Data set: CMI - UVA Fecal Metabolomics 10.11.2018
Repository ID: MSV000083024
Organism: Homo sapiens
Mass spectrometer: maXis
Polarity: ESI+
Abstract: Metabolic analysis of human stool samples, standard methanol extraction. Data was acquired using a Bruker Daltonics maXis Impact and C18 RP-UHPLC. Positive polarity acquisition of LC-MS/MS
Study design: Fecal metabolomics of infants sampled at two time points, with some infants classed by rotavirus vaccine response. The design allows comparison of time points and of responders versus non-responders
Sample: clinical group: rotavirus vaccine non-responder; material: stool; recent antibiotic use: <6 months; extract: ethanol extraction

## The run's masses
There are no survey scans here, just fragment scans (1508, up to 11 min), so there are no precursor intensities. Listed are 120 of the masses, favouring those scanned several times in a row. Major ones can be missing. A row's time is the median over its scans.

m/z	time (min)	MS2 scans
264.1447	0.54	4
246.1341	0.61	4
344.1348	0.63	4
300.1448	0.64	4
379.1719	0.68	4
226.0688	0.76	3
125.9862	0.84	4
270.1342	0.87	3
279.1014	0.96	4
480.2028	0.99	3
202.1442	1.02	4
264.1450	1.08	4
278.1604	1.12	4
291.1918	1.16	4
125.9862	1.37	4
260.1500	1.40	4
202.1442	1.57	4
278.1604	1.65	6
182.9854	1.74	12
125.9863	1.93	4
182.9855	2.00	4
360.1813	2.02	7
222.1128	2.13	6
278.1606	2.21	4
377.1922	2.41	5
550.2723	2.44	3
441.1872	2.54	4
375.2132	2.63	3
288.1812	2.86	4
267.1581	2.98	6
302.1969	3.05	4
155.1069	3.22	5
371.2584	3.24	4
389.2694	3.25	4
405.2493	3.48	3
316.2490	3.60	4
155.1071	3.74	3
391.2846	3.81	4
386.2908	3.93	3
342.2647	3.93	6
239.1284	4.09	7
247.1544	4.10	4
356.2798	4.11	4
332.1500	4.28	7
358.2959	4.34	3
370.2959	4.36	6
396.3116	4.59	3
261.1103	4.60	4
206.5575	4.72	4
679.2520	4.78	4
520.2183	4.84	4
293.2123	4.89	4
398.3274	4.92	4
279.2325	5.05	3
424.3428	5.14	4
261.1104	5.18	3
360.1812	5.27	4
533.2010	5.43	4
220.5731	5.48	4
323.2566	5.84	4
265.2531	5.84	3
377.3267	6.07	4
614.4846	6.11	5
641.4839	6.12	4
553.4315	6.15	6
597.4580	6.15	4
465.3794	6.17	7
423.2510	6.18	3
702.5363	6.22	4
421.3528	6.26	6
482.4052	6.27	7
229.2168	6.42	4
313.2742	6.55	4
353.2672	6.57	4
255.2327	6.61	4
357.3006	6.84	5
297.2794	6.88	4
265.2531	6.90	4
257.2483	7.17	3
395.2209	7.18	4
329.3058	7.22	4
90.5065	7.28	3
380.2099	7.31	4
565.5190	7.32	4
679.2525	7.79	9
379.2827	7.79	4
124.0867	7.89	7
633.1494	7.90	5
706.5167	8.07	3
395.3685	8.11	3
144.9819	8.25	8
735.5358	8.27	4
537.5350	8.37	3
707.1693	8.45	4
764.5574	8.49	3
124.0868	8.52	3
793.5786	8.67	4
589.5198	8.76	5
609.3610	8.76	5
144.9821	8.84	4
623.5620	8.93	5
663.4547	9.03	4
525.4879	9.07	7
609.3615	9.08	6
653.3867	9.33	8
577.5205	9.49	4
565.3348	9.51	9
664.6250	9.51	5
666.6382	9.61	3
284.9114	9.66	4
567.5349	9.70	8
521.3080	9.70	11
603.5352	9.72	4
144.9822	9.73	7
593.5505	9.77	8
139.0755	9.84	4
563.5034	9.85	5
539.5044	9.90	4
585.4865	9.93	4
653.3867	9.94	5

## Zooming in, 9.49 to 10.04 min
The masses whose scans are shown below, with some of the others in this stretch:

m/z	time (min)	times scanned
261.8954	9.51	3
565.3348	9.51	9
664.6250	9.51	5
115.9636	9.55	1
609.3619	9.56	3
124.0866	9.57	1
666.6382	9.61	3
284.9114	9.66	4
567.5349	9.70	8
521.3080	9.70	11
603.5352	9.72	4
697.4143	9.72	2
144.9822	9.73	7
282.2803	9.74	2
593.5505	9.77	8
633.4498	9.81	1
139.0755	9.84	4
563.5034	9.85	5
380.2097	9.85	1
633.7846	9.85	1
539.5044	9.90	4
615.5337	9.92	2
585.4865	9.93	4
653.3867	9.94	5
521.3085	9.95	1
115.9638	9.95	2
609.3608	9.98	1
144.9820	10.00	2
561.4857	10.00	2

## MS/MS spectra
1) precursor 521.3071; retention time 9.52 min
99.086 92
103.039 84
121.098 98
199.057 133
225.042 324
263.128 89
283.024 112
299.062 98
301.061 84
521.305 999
Reads as siloxane background ion. This scan alone may not settle the call.

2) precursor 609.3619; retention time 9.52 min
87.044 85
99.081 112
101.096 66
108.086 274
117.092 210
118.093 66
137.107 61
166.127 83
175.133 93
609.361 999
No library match. No confident formula. Small ions: 137.107 C8H13N2+, 101.096 C6H13O+, 87.044 C4H7O2+.

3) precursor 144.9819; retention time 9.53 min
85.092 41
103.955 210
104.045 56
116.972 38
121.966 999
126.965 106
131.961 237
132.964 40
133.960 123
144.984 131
Reads as inorganic or metal-containing ion.

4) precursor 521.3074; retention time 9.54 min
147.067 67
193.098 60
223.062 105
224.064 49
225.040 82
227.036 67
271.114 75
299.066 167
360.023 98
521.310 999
Reads as siloxane background ion. This scan alone may not settle the call.

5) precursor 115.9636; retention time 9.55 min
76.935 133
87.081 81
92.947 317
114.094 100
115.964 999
Reads as inorganic or metal-containing ion.

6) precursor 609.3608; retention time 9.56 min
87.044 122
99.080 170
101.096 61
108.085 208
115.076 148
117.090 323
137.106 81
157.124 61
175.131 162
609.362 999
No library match. No confident formula. Small ions: 101.096 C6H13O+, 99.080 C6H11O+, 87.044 C4H7O2+.

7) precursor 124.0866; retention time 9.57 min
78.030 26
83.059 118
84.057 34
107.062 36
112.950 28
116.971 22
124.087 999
Composition C6H10N3+; not identified further. This scan alone may not settle the call.

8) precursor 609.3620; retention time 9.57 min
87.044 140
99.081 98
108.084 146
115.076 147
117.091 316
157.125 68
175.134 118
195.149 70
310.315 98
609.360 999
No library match. No confident formula. Small ions: 115.076 C6H11O2+, 99.081 C6H11O+, 87.044 C4H7O2+.

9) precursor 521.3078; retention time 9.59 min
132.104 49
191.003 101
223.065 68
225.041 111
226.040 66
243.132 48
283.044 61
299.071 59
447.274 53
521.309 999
Reads as siloxane background ion. This scan alone may not settle the call.

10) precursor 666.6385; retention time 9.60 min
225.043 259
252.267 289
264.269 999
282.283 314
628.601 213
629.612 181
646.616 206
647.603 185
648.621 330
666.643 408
A weak lead: Cer 42:1;O3, C42H83NO4, [M+H]+.

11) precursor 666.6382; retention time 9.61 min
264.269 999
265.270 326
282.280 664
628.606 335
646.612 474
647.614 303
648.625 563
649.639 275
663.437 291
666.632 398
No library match. No confident formula. Mass differences fit H2O to 648.625.

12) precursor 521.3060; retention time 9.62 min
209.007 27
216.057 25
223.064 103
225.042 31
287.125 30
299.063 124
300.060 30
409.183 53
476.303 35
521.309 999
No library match. No confident formula.

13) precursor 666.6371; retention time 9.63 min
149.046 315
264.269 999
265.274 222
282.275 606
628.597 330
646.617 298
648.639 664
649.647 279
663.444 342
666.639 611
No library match. No confident formula. Small ions: 149.046 C6H5N4O+.

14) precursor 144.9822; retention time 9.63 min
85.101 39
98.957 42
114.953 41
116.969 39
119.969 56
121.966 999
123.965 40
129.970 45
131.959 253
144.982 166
Reads as inorganic or metal-containing ion.

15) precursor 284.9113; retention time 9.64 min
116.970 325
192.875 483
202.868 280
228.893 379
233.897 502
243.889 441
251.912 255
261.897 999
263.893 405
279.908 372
Reads as inorganic or metal-containing ion.

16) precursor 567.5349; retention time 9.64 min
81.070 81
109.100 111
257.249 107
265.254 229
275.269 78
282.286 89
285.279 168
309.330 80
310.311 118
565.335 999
Best ion formula, uncertain: C36H71O4+. Much of the strong signal is not assigned to this ion.

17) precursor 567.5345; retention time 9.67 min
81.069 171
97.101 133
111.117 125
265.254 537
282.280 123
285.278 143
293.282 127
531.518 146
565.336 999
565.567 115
Best ion formula, uncertain: C36H71O4+. This scan alone may not settle the call.

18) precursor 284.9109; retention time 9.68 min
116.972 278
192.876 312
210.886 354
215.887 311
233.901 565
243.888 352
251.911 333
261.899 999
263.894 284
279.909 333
Reads as inorganic or metal-containing ion.

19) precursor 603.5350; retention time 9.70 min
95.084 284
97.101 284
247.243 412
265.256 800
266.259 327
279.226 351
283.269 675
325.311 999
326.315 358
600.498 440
Best ion formula, uncertain: C39H71O4+.

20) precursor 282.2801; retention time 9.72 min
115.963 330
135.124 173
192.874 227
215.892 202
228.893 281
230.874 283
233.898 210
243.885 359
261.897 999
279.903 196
Best ion formula, uncertain: C18H36NO+. This scan alone may not settle the call. Much of the strong signal is not assigned to this ion.

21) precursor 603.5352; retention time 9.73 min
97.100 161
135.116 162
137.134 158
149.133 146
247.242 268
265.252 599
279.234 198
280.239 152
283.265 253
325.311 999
Composition C39H71O4+; not identified further.
Assigned peaks:
  135.116 = C10H15+
  149.133 = C11H17+
  247.242 = C18H31+
  265.252 = C18H33O+
  325.311 = C21H41O2+

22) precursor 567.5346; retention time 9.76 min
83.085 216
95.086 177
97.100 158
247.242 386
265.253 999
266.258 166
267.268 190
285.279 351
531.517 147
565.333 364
Composition C36H71O4+; not identified further. Likely class: Fatty Acyls.
Assigned peaks:
  83.085 = C6H11+
  95.086 = C7H11+
  97.100 = C7H13+
  247.242 = C18H31+
  265.253 = C18H33O+
  267.268 = C18H35O+
  285.279 = C18H37O2+

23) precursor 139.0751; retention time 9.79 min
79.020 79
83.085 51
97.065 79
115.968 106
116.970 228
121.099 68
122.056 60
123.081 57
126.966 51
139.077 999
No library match. No confident formula. Mass differences fit C2H2O to 97.065. Small ions: 97.065 C6H9O+.

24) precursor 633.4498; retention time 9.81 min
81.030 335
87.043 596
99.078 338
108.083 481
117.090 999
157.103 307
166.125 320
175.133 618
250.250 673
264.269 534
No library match. No confident formula.

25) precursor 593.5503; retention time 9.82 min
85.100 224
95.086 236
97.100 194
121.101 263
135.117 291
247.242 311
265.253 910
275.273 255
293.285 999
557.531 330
Composition C38H73O4+; not identified further. Likely class: Fatty Acyls.
Assigned peaks:
  85.100 = C6H13+
  95.086 = C7H11+
  97.100 = C7H13+
  121.101 = C9H13+
  135.117 = C10H15+
  247.242 = C18H31+
  265.253 = C18H33O+
  275.273 = C20H35+
  293.285 = C20H37O+

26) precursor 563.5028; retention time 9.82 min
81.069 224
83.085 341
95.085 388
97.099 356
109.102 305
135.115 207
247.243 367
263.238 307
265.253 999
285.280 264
Composition C36H67O4+; not identified further.
Assigned peaks:
  81.069 = C6H9+
  83.085 = C6H11+
  95.085 = C7H11+
  247.243 = C18H31+
  263.238 = C18H31O+
  265.253 = C18H33O+

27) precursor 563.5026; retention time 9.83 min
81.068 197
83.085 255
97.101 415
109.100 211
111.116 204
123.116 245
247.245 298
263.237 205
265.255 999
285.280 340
Best ion formula, uncertain: C36H67O4+. This scan alone may not settle the call.

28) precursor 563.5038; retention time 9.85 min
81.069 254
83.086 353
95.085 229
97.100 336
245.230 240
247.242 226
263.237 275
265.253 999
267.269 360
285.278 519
Composition C36H67O4+; not identified further.
Assigned peaks:
  81.069 = C6H9+
  83.086 = C6H11+
  95.085 = C7H11+
  97.100 = C7H13+
  247.242 = C18H31+
  263.237 = C18H31O+
  265.253 = C18H33O+
  267.269 = C18H35O+
  285.278 = C18H37O2+

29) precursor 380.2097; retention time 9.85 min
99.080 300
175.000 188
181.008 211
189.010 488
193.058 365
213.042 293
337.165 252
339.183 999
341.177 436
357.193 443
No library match. No confident formula.

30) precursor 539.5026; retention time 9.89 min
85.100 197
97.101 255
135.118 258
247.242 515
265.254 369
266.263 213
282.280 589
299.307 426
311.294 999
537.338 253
Composition C34H67O4+; not identified further. This scan alone may not settle the call.

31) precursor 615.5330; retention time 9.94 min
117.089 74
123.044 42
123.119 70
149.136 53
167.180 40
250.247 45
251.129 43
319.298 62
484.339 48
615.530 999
Best ion formula, uncertain: C38H72NaO4+. This ion alone may not settle the call.

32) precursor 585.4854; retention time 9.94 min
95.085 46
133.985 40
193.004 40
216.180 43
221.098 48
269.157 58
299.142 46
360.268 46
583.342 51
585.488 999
Best ion formula, uncertain: C36H66NaO4+. This ion alone may not settle the call.

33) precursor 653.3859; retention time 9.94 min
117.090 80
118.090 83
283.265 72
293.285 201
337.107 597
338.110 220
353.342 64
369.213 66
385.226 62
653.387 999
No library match. No confident formula.

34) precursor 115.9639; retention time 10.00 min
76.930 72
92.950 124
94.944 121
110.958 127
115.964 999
Reads as inorganic or metal-containing ion.

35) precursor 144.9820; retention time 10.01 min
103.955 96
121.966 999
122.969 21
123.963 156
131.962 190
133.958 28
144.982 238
Reads as inorganic or metal-containing ion.

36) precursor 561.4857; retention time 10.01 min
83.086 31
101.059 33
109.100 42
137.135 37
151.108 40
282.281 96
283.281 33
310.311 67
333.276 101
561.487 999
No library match. No confident formula. Small ions: 151.108 C5H15N2O3+, 83.086 C6H11+.

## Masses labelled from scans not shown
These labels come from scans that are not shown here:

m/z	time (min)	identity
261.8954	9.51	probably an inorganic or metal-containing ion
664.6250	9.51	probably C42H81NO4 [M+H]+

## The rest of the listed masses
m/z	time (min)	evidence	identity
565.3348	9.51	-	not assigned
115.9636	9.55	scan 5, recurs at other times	probably an inorganic or metal-containing ion (perhaps background, or a peak's tail)
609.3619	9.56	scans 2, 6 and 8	not assigned
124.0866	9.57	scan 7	probably C6H10N3+
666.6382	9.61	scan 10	tentatively Cer 42:1;O3, C42H83NO4 [M+H]+
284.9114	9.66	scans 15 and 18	probably an inorganic or metal-containing ion
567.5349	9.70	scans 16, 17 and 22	tentatively C36H71O4+ (the spectrum may be mixed)
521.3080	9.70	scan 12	not assigned
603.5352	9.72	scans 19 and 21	tentatively C39H71O4+
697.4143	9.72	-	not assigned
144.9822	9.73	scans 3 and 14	probably an inorganic or metal-containing ion
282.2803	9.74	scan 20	tentatively C18H36NO+ (the spectrum may be mixed)
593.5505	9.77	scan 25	C38H73O4+
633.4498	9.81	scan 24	not assigned
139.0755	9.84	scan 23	not assigned
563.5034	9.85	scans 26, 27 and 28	C36H67O4+
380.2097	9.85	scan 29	not assigned
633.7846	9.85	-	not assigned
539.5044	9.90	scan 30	probably C34H67O4+
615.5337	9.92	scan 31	tentatively C38H72NaO4+
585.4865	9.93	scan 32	tentatively C36H66NaO4+
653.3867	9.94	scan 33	not assigned
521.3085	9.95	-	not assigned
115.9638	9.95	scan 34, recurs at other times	probably an inorganic or metal-containing ion (perhaps background, or a peak's tail)
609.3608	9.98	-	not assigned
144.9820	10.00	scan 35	probably an inorganic or metal-containing ion
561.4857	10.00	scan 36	not assigned